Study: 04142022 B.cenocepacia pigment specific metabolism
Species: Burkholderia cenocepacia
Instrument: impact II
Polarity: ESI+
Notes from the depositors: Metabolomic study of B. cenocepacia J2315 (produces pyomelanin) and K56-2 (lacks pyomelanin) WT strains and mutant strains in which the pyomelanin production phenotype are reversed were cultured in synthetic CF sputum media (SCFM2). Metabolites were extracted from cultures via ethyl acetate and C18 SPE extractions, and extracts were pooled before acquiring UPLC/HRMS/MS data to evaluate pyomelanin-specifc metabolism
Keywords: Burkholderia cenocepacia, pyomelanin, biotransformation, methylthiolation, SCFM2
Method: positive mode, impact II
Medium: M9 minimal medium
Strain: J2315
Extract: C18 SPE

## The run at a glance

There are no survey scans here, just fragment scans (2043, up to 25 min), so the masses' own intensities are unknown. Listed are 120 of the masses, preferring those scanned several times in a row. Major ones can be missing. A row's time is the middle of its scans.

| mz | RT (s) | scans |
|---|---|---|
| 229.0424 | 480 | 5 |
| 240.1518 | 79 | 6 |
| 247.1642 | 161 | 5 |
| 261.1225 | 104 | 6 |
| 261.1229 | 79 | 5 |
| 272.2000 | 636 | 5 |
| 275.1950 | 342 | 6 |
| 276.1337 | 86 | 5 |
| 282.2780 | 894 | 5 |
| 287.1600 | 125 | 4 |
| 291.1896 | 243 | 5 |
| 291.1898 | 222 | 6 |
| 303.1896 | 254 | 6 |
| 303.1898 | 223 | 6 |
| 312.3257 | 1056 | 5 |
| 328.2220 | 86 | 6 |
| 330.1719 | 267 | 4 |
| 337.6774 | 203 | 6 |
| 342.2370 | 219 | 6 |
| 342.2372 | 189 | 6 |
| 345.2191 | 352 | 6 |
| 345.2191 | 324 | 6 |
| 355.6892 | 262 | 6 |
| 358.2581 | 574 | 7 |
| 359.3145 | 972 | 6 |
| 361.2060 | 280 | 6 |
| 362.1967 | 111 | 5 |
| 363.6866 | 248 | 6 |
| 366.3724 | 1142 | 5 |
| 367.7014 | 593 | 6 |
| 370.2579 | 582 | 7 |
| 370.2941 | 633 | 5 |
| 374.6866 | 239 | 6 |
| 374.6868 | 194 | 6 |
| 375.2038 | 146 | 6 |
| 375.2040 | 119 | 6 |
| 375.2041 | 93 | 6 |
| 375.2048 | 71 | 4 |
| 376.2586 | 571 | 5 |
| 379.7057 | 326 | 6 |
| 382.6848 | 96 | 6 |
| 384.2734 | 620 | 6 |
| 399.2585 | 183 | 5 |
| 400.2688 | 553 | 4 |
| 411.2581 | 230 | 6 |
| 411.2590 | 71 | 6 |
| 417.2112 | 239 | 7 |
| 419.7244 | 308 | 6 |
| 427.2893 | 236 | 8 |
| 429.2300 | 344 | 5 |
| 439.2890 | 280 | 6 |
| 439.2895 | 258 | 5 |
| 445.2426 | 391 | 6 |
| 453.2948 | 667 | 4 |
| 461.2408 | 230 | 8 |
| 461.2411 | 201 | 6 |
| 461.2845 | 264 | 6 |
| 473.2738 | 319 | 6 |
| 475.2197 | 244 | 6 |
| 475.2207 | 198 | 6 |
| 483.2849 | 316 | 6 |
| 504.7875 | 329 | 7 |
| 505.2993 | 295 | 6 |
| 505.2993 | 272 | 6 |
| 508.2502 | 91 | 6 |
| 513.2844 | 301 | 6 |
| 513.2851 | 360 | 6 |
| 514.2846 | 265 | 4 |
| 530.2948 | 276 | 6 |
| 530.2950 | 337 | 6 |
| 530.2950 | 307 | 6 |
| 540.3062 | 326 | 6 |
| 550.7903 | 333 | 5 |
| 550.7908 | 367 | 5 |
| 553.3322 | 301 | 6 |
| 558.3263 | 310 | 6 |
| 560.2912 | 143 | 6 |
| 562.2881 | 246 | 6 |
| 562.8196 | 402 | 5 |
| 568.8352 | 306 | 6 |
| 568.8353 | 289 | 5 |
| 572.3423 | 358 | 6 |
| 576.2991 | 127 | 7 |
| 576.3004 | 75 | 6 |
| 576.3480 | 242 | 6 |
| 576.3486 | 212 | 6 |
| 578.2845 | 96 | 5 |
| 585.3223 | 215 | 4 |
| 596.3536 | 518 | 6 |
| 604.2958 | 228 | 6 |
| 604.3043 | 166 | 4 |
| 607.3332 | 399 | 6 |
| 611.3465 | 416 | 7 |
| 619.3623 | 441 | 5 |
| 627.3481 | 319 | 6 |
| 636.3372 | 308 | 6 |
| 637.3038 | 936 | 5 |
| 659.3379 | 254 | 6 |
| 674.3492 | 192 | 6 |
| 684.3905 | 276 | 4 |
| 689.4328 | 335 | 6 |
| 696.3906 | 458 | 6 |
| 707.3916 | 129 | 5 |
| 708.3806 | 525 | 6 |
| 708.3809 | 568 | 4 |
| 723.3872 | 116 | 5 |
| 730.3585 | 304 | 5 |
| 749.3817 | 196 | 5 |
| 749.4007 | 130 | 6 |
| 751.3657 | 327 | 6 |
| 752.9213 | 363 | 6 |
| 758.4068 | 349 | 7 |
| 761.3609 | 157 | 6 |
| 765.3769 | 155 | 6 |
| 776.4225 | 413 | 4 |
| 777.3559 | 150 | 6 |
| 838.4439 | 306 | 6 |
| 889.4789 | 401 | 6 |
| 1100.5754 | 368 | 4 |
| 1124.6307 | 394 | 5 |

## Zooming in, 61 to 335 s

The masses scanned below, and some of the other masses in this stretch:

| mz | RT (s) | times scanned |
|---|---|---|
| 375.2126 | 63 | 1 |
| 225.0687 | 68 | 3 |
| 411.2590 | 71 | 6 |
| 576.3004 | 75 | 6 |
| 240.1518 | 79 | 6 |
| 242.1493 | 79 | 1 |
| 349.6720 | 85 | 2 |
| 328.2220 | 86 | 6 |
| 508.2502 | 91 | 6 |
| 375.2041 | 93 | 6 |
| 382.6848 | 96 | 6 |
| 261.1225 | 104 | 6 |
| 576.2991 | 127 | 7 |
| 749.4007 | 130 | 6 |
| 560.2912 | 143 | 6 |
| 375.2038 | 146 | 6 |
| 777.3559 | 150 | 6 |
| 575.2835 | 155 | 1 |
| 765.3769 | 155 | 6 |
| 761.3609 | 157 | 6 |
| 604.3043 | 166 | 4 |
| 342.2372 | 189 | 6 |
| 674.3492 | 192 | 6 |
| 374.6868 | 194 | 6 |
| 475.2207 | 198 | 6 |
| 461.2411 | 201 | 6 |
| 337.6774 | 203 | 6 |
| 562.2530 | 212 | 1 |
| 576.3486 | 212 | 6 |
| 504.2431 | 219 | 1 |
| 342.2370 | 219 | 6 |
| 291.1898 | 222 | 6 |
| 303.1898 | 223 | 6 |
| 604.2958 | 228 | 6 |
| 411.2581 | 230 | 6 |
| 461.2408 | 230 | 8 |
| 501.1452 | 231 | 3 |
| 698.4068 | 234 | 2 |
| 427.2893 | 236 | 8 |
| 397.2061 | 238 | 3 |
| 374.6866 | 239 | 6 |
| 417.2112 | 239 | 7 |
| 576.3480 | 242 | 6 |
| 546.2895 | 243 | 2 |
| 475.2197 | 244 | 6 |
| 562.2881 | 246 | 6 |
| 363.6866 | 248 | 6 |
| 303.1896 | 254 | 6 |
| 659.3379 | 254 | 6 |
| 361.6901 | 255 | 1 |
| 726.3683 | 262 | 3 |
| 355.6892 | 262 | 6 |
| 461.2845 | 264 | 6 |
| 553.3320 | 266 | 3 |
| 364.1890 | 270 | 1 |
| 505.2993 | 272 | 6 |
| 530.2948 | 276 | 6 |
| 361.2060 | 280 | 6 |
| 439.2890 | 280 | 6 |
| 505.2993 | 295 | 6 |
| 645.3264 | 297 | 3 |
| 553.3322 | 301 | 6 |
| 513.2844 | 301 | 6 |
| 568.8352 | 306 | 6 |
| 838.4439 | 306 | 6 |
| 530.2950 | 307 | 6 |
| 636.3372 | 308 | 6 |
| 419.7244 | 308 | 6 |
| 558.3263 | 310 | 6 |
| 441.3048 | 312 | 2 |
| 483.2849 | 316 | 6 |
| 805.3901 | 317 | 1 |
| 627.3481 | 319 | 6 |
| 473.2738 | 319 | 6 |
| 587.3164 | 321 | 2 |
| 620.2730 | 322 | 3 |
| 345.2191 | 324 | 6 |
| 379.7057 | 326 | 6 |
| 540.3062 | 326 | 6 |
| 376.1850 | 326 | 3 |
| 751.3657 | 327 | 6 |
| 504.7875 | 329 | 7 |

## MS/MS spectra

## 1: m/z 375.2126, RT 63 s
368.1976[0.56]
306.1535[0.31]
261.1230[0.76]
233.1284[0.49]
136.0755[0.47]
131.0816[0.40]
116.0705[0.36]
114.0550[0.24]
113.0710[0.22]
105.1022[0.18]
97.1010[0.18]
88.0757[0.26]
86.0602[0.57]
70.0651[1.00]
Small ions: 116.0705 C5H10NO2+, 114.0550 C5H8NO2+, 113.0710 C5H9N2O+, 105.1022 C4H13N2O+, 97.1010 C7H13+, 88.0757 C4H10NO+, 86.0602 C4H8NO+, 70.0651 C4H8N+. Commonly read as 70.0651 (proline immonium), though other structures fit.

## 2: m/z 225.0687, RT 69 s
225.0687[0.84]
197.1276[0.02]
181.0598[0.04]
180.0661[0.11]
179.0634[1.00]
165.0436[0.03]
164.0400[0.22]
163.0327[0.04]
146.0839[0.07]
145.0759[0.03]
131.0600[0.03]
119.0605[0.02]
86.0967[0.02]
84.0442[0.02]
Likely formula C10H12N2O2S ([M+H]+, ion C10H13N2O2S+). Confidence 0.86.
Annotated peaks:
225.0687 C10H13N2O2S+ (precursor)
179.0634 C9H11N2S+ (loss of CH2O2)
164.0400 C8H8N2S+•
163.0327 C8H7N2S+ (loss of C2H6O2)

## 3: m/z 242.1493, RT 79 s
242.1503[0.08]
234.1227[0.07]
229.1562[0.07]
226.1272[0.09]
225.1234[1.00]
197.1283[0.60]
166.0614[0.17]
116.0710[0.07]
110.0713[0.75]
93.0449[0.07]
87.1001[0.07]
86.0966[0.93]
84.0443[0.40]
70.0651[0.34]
Tentatively CC(C)CC1NC(=O)C(CCC(N)=O)NC1=O or a related isomer (C11H19N3O3, [M+H]+). Confidence 0.51.
Annotated peaks:
242.1503 C11H20N3O3+ (precursor)
225.1234 C11H17N2O3+ (loss of NH3)
197.1283 C10H17N2O2+ (loss of CH3NO)
166.0614 C9H10O3+•
116.0710 C5H10NO2+ (loss of C6H10N2O)
110.0713 C5H8N3+ (loss of C6H12O3)
93.0449 C5H5N2+ (loss of C6H15NO3)
86.0966 C5H12N+ (loss of C6H8N2O3)
84.0443 C4H6NO+ (loss of C7H14N2O2)
70.0651 C4H8N+ (loss of C7H12N2O3)

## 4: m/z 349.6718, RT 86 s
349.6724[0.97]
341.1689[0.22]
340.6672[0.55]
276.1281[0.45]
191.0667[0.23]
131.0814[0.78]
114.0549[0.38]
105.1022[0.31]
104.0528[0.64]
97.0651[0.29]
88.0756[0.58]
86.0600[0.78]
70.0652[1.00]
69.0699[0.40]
Small ions: 131.0814 C5H11N2O2+, 114.0549 C5H8NO2+, 105.1022 C4H13N2O+, 97.0651 C6H9O+, 88.0756 C4H10NO+, 86.0600 C4H8NO+, 70.0652 C4H8N+, 69.0699 C5H9+. Commonly read as 70.0652 (proline immonium), though other structures fit.

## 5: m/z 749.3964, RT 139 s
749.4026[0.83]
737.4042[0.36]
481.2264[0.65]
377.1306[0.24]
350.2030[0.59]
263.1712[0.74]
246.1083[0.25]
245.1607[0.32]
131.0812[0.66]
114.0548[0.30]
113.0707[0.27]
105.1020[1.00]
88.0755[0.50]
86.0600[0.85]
Small ions: 131.0812 C5H11N2O2+, 114.0548 C5H8NO2+, 113.0707 C5H9N2O+, 105.1020 C4H13N2O+, 88.0755 C4H10NO+, 86.0600 C4H8NO+.

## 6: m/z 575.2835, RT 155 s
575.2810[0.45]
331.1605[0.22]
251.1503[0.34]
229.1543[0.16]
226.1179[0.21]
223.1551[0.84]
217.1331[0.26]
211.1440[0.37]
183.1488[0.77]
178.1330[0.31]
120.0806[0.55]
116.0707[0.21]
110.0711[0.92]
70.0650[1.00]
Tentatively NC(=O)CCC(NC(=O)C1CCCN1C(=O)C1CCCN1C(=O)C(N)Cc1ccccc1)C(=O)NC(CO)C(=O)O or a related isomer (C27H38N6O8, [M+H]+). Confidence 0.52.
Annotated peaks:
575.2810 C27H39N6O8+ (precursor)
331.1605 C13H23N4O6+
251.1503 C12H19N4O2+
229.1543 C11H21N2O3+
226.1179 C10H16N3O3+
223.1551 C11H19N4O+
217.1331 C13H17N2O+
211.1440 C11H19N2O2+
183.1488 C10H19N2O+
178.1330 C10H16N3+
120.0806 C8H10N+
116.0707 C5H10NO2+
110.0711 C5H8N3+
70.0650 C4H8N+
Candidates for C27H38N6O8 [M+H]+, with the chance of each:
NC(=O)CCC(NC(=O)C1CCCN1C(=O)C1CCCN1C(=O)C(N)Cc1ccccc1)C(=O)NC(CO)C(=O)O 0.44
other 0.56

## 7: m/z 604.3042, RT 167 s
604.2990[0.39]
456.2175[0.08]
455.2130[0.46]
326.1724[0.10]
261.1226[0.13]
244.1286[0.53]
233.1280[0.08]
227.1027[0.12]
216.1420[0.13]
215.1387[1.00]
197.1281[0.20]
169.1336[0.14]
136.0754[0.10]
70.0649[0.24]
Small ions: 169.1336 C9H17N2O+, 70.0649 C4H8N+. Commonly read as 70.0649 (proline immonium), though other structures fit.

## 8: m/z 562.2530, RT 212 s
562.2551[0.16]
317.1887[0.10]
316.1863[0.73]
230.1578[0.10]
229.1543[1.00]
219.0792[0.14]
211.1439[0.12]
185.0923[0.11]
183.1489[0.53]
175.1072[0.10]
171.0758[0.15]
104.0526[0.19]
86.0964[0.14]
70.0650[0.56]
Likely formula C23H39N5O9S ([M+H]+, ion C23H40N5O9S+). Confidence 0.92. Likely class: Polypeptides.
Annotated peaks:
562.2551 C23H40N5O9S+ (precursor)
316.1863 C14H26N3O5+
229.1543 C11H21N2O3+
211.1439 C11H19N2O2+
185.0923 C8H13N2O3+
183.1489 C10H19N2O+
175.1072 C7H15N2O3+
171.0758 C7H11N2O3+
104.0526 C4H10NS+
86.0964 C5H12N+
70.0650 C4H8N+

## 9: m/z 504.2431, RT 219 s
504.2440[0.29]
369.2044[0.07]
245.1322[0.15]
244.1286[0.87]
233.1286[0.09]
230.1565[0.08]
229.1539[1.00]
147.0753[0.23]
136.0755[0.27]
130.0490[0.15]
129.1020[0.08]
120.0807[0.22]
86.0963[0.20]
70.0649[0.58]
Likely formula C24H33N5O7 ([M+H]+, ion C24H34N5O7+). Confidence 0.93. Likely class: Polypeptides.
Annotated peaks:
504.2440 C24H34N5O7+ (precursor)
244.1286 C10H18N3O4+
233.1286 C13H17N2O2+
229.1539 C11H21N2O3+
147.0753 C5H11N2O3+
136.0755 C8H10NO+
130.0490 C5H8NO3+
129.1020 C6H13N2O+
120.0807 C8H10N+
86.0963 C5H12N+
70.0649 C4H8N+
Candidates for C24H33N5O7 [M+H]+, with the chance of each:
NC(=O)CCC(NC(=O)C1CCCN1C(=O)C(Cc1ccc(O)cc1)NC(=O)C1CCCN1)C(=O)O (in silico) 0.16
NC(=O)CCC(NC(=O)C1CCCN1C(=O)C1CCCN1C(=O)C(N)Cc1ccc(O)cc1)C(=O)O (in silico) 0.04
other 0.80

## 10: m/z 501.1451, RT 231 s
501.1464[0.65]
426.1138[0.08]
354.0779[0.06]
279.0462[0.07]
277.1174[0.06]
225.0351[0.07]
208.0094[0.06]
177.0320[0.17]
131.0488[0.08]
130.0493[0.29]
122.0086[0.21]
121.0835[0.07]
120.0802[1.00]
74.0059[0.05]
Likely formula C20H28N4O7S2 ([M+H]+, ion C20H29N4O7S2+). Confidence 0.94.
Annotated peaks:
501.1464 C20H29N4O7S2+ (precursor)
426.1138 C18H24N3O5S2+ (loss of C2H5NO2)
277.1174 C14H17N2O4+
208.0094 C6H10NO3S2+
177.0320 C5H9N2O3S+
131.0488 C9H7O+
130.0493 C5H8NO3+
120.0802 C8H10N+
74.0059 C2H4NS+
Candidates for C20H28N4O7S2 [M+H]+, with the chance of each:
CSSCC(NC(=O)CCC(NC(=O)C(N)Cc1ccccc1)C(=O)O)C(=O)NCC(=O)O (in silico) 0.13
other 0.87

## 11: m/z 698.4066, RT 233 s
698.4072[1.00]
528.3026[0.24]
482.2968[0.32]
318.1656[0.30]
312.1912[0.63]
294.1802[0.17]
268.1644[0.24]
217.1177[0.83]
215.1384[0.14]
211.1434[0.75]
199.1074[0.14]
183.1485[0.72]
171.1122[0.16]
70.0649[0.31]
Likely formula C32H55N7O10 ([M+H]+, ion C32H56N7O10+). Confidence 0.98. Likely class: Polypeptides.
Annotated peaks:
698.4072 C32H56N7O10+ (precursor)
528.3026 C24H42N5O8+ (loss of C8H14N2O2)
294.1802 C15H24N3O3+
268.1644 C13H22N3O3+
217.1177 C9H17N2O4+
215.1384 C10H19N2O3+
211.1434 C11H19N2O2+
199.1074 C9H15N2O3+
183.1485 C10H19N2O+
171.1122 C8H15N2O2+
70.0649 C4H8N+

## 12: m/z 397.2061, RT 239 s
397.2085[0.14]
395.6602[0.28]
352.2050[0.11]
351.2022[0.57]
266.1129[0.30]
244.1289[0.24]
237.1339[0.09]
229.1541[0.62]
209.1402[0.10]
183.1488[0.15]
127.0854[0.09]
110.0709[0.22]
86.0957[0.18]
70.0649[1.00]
Likely formula C18H28N4O6 ([M+H]+, ion C18H29N4O6+). Confidence 0.98. Likely class: Polypeptides.
Annotated peaks:
397.2085 C18H29N4O6+ (precursor)
351.2022 C17H27N4O4+ (loss of CH2O2)
266.1129 C12H16N3O4+ (loss of C6H13NO2)
244.1289 C10H18N3O4+ (loss of C8H11NO2)
229.1541 C11H21N2O3+ (loss of C7H8N2O3)
209.1402 C10H17N4O+ (loss of C8H12O5)
183.1488 C10H19N2O+
127.0854 C6H11N2O+
110.0709 C5H8N3+
86.0957 C5H12N+
70.0649 C4H8N+
Candidates for C18H28N4O6 [M+H]+, with the chance of each:
CCC(C)C(NC(=O)C1CCCN1C(=O)CNC(=O)C1CCC(=O)N1)C(=O)O (in silico) 0.15
CC(C)CC(NC(=O)C1CCCN1C(=O)CNC(=O)C1CCC(=O)N1)C(=O)O (in silico) 0.03
other 0.82

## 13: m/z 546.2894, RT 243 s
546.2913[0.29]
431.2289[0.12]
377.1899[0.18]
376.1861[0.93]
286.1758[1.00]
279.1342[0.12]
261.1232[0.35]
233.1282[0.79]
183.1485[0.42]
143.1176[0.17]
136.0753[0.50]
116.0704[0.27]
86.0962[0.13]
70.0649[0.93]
Likely formula C27H39N5O7 ([M+H]+, ion C27H40N5O7+). Confidence 1.00.
Annotated peaks:
546.2913 C27H40N5O7+ (precursor)
431.2289 C22H31N4O5+ (loss of C5H9NO2)
376.1861 C19H26N3O5+ (loss of C8H14N2O2)
286.1758 C13H24N3O4+
279.1342 C14H19N2O4+
261.1232 C14H17N2O3+
233.1282 C13H17N2O2+
183.1485 C10H19N2O+
143.1176 C7H15N2O+
136.0753 C8H10NO+
116.0704 C5H10NO2+
86.0962 C5H12N+
70.0649 C4H8N+

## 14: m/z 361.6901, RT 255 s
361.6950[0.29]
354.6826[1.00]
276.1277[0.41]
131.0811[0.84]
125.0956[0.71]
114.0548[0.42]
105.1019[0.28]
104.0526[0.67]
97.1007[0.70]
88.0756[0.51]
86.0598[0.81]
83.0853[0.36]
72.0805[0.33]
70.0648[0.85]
Small ions: 131.0811 C5H11N2O2+, 114.0548 C5H8NO2+, 105.1019 C4H13N2O+, 97.1007 C7H13+, 88.0756 C4H10NO+, 86.0598 C4H8NO+, 83.0853 C6H11+, 72.0805 C4H10N+, 70.0648 C4H8N+. Commonly read as 70.0648 (proline immonium), though other structures fit.

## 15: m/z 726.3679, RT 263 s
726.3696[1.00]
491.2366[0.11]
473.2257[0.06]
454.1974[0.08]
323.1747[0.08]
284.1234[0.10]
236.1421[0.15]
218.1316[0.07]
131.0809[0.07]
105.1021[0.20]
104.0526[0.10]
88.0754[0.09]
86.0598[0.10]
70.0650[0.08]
Small ions: 131.0809 C5H11N2O2+, 105.1021 C4H13N2O+, 88.0754 C4H10NO+, 86.0598 C4H8NO+, 70.0650 C4H8N+. Commonly read as 70.0650 (proline immonium), though other structures fit.

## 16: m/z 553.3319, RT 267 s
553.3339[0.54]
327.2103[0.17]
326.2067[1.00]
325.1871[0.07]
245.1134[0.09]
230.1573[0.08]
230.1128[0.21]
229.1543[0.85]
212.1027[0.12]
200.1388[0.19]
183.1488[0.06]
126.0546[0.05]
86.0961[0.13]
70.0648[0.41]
Likely formula C26H44N6O7 ([M+H]+, ion C26H45N6O7+). Confidence 0.99.
Annotated peaks:
553.3339 C26H45N6O7+ (precursor)
326.2067 C16H28N3O4+
325.1871 C15H25N4O4+
230.1128 C9H16N3O4+
229.1543 C11H21N2O3+
212.1027 C9H14N3O3+
200.1388 C9H18N3O2+
183.1488 C10H19N2O+
126.0546 C6H8NO2+
86.0961 C5H12N+
70.0648 C4H8N+

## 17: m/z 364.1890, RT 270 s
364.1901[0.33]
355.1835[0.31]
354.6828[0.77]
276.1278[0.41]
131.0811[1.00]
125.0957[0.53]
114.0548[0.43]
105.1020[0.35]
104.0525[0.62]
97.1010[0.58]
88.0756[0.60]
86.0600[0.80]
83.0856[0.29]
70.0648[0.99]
Small ions: 131.0811 C5H11N2O2+, 114.0548 C5H8NO2+, 105.1020 C4H13N2O+, 97.1010 C7H13+, 88.0756 C4H10NO+, 86.0600 C4H8NO+, 83.0856 C6H11+, 70.0648 C4H8N+. Commonly read as 70.0648 (proline immonium), though other structures fit.

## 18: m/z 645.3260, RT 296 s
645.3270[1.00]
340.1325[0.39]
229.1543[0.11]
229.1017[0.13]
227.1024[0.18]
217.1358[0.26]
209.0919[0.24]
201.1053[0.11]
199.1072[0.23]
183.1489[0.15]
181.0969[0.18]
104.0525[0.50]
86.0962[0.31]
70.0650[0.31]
Likely formula C28H48N6O9S ([M+H]+, ion C28H49N6O9S+). This scan alone may not settle the call. Confidence 0.88.
Annotated peaks:
645.3270 C28H49N6O9S+ (precursor)
229.1543 C11H21N2O3+
217.1358 C10H21N2OS+
209.0919 C10H13N2O3+
201.1053 C9H17N2OS+
199.1072 C9H15N2O3+
183.1489 C10H19N2O+
181.0969 C9H13N2O2+
104.0525 C4H10NS+
86.0962 C5H12N+
70.0650 C4H8N+
Candidates for C28H48N6O9S [M+H]+, with the chance of each:
CCC(C)C(NC(=O)C(CCSC)NC(=O)C1CCCN1C(=O)C(N)CCC(=O)O)C(=O)NCC(=O)NC(C(=O)O)C(C)C 0.29
CSCCC(NC(=O)C1CCCN1C(=O)C(N)CCC(=O)O)C(=O)NC(CC(C)C)C(=O)NCC(=O)NC(C(=O)O)C(C)C (in silico) 0.05
other 0.66

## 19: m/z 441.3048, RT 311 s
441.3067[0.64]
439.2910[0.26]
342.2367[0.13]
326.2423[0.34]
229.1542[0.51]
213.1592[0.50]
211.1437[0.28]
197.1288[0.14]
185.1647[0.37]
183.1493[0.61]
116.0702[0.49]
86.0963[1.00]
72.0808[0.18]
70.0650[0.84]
Likely formula C22H40N4O5 ([M+H]+, ion C22H41N4O5+). Confidence 0.95. Likely class: Polypeptides.
Annotated peaks:
441.3067 C22H41N4O5+ (precursor)
342.2367 C17H32N3O4+ (loss of C5H9NO)
326.2423 C17H32N3O3+ (loss of C5H9NO2)
229.1542 C11H21N2O3+
213.1592 C11H21N2O2+
211.1437 C11H19N2O2+
197.1288 C10H17N2O2+
185.1647 C10H21N2O+
183.1493 C10H19N2O+
116.0702 C5H10NO2+
86.0963 C5H12N+
72.0808 C4H10N+
70.0650 C4H8N+

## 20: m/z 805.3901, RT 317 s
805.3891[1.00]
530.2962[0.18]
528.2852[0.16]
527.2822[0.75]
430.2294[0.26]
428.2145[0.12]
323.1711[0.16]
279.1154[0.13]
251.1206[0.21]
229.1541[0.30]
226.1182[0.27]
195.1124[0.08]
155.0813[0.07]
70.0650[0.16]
Tentative composition C37H57N8O10S+. Confidence 0.67.
Annotated peaks:
805.3891 C37H57N8O10S+ (precursor)
229.1541 C11H21N2O3+
226.1182 C10H16N3O3+
155.0813 C7H11N2O2+
70.0650 C4H8N+
Candidates for C37H56N8O10S [M+H]+, with the chance of each:
CSCCC(N)C(=O)NC(Cc1ccccc1)C(=O)N1CCCC1C(=O)N1CCCC1C(=O)NC(CCC(N)=O)C(=O)NC(CO)C(=O)NC(C(=O)O)C(C)C (in silico) 0.15
other 0.85

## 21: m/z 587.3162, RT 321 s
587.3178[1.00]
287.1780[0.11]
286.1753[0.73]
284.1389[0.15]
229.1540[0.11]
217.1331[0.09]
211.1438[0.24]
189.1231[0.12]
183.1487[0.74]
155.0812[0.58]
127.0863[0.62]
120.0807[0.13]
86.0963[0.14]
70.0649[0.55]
Likely formula C29H42N6O7 ([M+H]+, ion C29H43N6O7+). Confidence 0.98.
Annotated peaks:
587.3178 C29H43N6O7+ (precursor)
286.1753 C13H24N3O4+
284.1389 C16H18N3O2+
229.1540 C11H21N2O3+
217.1331 C13H17N2O+
211.1438 C11H19N2O2+
189.1231 C8H17N2O3+
183.1487 C10H19N2O+
155.0812 C7H11N2O2+
127.0863 C6H11N2O+
120.0807 C8H10N+
86.0963 C5H12N+
70.0649 C4H8N+
Candidates for C29H42N6O7 [M+H]+, with the chance of each:
CC(C)CC(NC(=O)C1CCCN1C(=O)C(Cc1ccccc1)NC(=O)C1CCCN1C(=O)CN)C(=O)NCC(=O)O (in silico) 0.18
other 0.82

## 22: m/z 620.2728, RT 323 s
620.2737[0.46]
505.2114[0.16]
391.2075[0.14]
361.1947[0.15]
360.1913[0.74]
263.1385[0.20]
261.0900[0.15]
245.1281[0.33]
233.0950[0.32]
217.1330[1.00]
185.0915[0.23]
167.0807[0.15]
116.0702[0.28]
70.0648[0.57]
Likely formula C29H41N5O8S ([M+H]+, ion C29H42N5O8S+). Confidence 0.99. Likely class: Polypeptides.
Annotated peaks:
620.2737 C29H42N5O8S+ (precursor)
505.2114 C24H33N4O6S+ (loss of C5H9NO2)
263.1385 C14H19N2O3+
245.1281 C14H17N2O2+
217.1330 C13H17N2O+
185.0915 C8H13N2O3+
167.0807 C8H11N2O2+
116.0702 C5H10NO2+
70.0648 C4H8N+
Candidates for C29H41N5O8S [M+H]+, with the chance of each:
CSCCC(NC(=O)C(N)CCC(=O)O)C(=O)N1CCCC1C(=O)NC(Cc1ccccc1)C(=O)N1CCCC1C(=O)O (in silico) 0.22
other 0.78

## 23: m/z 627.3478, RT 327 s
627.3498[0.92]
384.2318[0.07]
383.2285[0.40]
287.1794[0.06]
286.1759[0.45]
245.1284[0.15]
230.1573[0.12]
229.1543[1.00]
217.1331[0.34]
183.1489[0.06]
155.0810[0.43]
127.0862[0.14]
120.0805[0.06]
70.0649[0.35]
Likely Isoleucine, L-prolyl-phenylalanyl-prolylglycyl-prolyl-, CCC(C)C(NC(=O)C1CCCN1C(=O)CNC(=O)C1CCCN1C(=O)C(Cc1ccccc1)NC(=O)C1CCCN1)C(=O)O or a close isomer (C32H46N6O7, [M+H]+). Confidence 0.71.
Annotated peaks:
627.3498 C32H47N6O7+ (precursor)
383.2285 C18H31N4O5+
286.1759 C13H24N3O4+
245.1284 C14H17N2O2+
229.1543 C11H21N2O3+
217.1331 C13H17N2O+
183.1489 C10H19N2O+
155.0810 C7H11N2O2+
127.0862 C6H11N2O+
120.0805 C8H10N+
70.0649 C4H8N+

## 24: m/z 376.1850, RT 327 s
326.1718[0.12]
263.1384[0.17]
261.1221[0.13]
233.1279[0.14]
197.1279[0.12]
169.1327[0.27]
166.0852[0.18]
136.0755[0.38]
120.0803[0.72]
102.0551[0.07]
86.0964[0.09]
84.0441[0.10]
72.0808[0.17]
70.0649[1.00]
Likely formula C19H25N3O5 ([M+H]+, ion C19H26N3O5+). Confidence 0.89.
Annotated peaks:
326.1718 C15H24N3O5+ (loss of C4H2)
263.1384 C14H19N2O3+ (loss of C5H7NO2)
261.1221 C14H17N2O3+ (loss of C5H9NO2)
233.1279 C13H17N2O2+ (loss of C6H9NO3)
197.1279 C10H17N2O2+ (loss of C9H9NO3)
169.1327 C9H17N2O+
166.0852 C9H12NO2+
136.0755 C8H10NO+
120.0803 C8H10N+
102.0551 C4H8NO2+
86.0964 C5H12N+
84.0441 C4H6NO+
72.0808 C4H10N+
70.0649 C4H8N+

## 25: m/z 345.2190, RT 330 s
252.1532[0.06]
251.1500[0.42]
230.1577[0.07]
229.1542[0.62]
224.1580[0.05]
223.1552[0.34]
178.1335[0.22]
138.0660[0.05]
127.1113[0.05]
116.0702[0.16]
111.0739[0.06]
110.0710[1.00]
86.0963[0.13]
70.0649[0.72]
Small ions: 116.0702 C5H10NO2+, 86.0963 C5H12N+, 70.0649 C4H8N+. Commonly read as 70.0649 (proline immonium), though other structures fit.

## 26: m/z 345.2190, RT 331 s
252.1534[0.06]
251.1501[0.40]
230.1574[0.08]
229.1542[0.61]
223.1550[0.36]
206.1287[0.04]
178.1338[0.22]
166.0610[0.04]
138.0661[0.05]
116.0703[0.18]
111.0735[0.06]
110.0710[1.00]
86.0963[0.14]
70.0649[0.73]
Small ions: 116.0703 C5H10NO2+, 86.0963 C5H12N+, 70.0649 C4H8N+. Commonly read as 70.0649 (proline immonium), though other structures fit.

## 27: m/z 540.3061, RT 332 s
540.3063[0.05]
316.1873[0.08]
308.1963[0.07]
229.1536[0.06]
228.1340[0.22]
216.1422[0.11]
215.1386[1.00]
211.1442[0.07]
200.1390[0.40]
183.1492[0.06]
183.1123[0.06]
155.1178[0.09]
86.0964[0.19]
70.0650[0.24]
Small ions: 155.1178 C8H15N2O+, 86.0964 C5H12N+, 70.0650 C4H8N+. Commonly read as 86.0964 (leucine or isoleucine immonium), 70.0650 (proline immonium), though other structures fit.

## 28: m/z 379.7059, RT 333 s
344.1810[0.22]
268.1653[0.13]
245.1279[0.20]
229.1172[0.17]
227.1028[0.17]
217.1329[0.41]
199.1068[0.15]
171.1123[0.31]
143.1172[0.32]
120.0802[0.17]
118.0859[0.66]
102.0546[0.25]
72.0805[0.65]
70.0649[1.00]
Small ions: 120.0802 C8H10N+, 118.0859 C5H12NO2+, 102.0546 C4H8NO2+, 72.0805 C4H10N+, 70.0649 C4H8N+. Commonly read as 120.0802 (phenylalanine immonium), 70.0649 (proline immonium), though other structures fit.

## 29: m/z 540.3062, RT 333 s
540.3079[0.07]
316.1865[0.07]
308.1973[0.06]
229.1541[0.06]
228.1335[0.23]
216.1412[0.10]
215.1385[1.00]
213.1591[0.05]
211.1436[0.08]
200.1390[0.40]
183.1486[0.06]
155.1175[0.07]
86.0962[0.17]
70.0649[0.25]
Small ions: 86.0962 C5H12N+, 70.0649 C4H8N+. Commonly read as 86.0962 (leucine or isoleucine immonium), 70.0649 (proline immonium), though other structures fit.

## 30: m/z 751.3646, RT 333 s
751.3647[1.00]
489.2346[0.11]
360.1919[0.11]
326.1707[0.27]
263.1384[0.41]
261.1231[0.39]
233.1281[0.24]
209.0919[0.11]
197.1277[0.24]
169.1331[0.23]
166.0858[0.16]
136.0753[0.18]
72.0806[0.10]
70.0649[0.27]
Elutes with scan 24, and together they fit one molecule, C19H25N3O5, as [M+H]+ there and [2M+H]+ here. From this scan alone: Likely CC(C)C(NC(=O)C1CCCN1C(=O)C(N)Cc1ccc(O)cc1)C(=O)NC(CCC(=O)O)C(=O)N1CCCC1C(=O)NC(Cc1ccccc1)C(=O)O or a close isomer (C38H50N6O10, [M+H]+). Confidence 0.72.
Annotated peaks:
751.3647 C38H51N6O10+ (precursor)
360.1919 C19H26N3O4+
326.1707 C15H24N3O5+
263.1384 C14H19N2O3+
261.1231 C14H17N2O3+
233.1281 C13H17N2O2+
209.0919 C10H13N2O3+
197.1277 C10H17N2O2+
169.1331 C9H17N2O+
166.0858 C9H12NO2+
136.0753 C8H10NO+
72.0806 C4H10N+
70.0649 C4H8N+

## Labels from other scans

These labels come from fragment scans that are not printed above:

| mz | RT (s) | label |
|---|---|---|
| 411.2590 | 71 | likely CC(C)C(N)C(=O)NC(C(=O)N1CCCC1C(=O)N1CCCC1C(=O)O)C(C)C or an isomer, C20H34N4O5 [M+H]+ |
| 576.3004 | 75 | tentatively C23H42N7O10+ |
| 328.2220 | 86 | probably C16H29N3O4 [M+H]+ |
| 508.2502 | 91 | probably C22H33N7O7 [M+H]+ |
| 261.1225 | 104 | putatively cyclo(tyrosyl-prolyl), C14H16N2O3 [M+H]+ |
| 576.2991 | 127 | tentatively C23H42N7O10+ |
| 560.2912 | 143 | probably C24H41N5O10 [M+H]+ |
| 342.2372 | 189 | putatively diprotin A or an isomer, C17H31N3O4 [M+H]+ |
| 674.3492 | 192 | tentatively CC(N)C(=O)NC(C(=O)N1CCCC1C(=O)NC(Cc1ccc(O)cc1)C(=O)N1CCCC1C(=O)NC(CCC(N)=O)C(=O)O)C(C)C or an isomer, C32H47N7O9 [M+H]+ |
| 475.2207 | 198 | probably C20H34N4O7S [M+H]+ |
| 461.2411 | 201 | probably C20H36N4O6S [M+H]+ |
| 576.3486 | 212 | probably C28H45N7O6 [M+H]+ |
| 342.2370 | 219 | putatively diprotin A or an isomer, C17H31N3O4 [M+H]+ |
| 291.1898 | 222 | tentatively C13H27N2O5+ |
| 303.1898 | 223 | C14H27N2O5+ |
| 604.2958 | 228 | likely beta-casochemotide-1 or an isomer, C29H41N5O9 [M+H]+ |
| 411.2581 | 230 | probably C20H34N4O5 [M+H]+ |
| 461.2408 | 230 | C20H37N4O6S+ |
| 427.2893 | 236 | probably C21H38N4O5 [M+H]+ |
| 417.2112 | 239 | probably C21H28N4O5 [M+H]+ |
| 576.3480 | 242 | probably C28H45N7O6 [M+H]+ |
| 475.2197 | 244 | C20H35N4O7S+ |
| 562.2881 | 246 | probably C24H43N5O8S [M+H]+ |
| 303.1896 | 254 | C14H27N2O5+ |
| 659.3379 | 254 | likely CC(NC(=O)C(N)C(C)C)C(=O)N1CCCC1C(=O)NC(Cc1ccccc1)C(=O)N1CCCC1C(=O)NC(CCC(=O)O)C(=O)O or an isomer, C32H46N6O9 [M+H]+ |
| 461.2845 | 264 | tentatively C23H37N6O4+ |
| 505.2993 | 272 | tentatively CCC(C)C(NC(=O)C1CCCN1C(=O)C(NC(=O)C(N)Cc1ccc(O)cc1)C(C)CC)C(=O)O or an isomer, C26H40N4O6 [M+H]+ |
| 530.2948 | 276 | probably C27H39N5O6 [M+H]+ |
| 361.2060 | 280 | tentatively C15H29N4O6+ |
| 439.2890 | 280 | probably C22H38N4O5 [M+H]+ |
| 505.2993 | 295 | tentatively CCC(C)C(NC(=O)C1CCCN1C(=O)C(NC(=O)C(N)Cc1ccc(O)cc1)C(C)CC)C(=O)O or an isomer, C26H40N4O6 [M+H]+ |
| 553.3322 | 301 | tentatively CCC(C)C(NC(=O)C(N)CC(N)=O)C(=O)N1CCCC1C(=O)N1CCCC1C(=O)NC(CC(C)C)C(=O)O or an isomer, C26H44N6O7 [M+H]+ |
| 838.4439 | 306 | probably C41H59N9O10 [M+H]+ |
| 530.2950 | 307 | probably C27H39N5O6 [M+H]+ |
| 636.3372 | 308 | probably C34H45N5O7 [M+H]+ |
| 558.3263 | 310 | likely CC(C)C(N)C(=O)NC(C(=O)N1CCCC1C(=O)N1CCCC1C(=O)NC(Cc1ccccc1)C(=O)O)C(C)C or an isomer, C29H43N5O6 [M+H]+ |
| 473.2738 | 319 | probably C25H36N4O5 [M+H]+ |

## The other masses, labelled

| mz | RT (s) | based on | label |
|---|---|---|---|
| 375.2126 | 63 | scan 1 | unassigned |
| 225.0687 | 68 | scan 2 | probably C10H12N2O2S [M+H]+ |
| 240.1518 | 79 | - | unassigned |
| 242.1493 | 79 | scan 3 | tentatively CC(C)CC1NC(=O)C(CCC(N)=O)NC1=O or an isomer, C11H19N3O3 [M+H]+ |
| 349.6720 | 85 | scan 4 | unassigned |
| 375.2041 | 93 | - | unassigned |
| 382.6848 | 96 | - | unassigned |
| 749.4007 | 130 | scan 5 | unassigned |
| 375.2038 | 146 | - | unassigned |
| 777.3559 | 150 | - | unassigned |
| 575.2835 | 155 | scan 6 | tentatively NC(=O)CCC(NC(=O)C1CCCN1C(=O)C1CCCN1C(=O)C(N)Cc1ccccc1)C(=O)NC(CO)C(=O)O or an isomer, C27H38N6O8 [M+H]+ |
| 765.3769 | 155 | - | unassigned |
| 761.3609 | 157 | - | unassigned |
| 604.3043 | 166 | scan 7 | unassigned |
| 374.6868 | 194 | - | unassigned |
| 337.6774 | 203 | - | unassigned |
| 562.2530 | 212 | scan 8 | probably C23H39N5O9S [M+H]+ |
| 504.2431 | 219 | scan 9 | probably C24H33N5O7 [M+H]+ |
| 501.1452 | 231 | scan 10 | probably C20H28N4O7S2 [M+H]+ |
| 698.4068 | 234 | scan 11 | probably C32H55N7O10 [M+H]+ |
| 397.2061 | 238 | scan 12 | probably C18H28N4O6 [M+H]+ |
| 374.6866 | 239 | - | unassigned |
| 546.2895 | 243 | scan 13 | probably C27H39N5O7 [M+H]+ |
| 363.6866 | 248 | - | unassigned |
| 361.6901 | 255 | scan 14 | unassigned |
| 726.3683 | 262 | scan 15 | unassigned |
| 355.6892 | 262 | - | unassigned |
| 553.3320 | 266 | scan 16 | probably C26H44N6O7 [M+H]+ |
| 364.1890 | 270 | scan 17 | unassigned |
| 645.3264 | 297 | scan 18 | probably C28H48N6O9S [M+H]+ |
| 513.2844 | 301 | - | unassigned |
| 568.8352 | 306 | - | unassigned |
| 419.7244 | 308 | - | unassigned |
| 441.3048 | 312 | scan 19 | probably C22H40N4O5 [M+H]+ |
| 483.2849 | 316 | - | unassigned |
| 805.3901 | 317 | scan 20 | tentatively C37H57N8O10S+ |
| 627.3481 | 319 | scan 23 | likely Isoleucine, L-prolyl-phenylalanyl-prolylglycyl-prolyl- or an isomer, C32H46N6O7 [M+H]+ |
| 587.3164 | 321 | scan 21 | probably C29H42N6O7 [M+H]+ |
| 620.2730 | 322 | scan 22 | probably C29H41N5O8S [M+H]+ |
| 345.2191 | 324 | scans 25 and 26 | unassigned |
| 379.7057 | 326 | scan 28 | unassigned |
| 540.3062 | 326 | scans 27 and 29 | unassigned |
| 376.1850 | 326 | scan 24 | probably C19H25N3O5 [M+H]+ |
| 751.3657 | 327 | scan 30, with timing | likely CC(C)C(NC(=O)C1CCCN1C(=O)C(N)Cc1ccc(O)cc1)C(=O)NC(CCC(=O)O)C(=O)N1CCCC1C(=O)NC(Cc1ccccc1)C(=O)O or an isomer, C38H50N6O10 [M+H]+, though it may just be [2M+H]+ of the molecule that gives 376.1850 (C19H25N3O5) |
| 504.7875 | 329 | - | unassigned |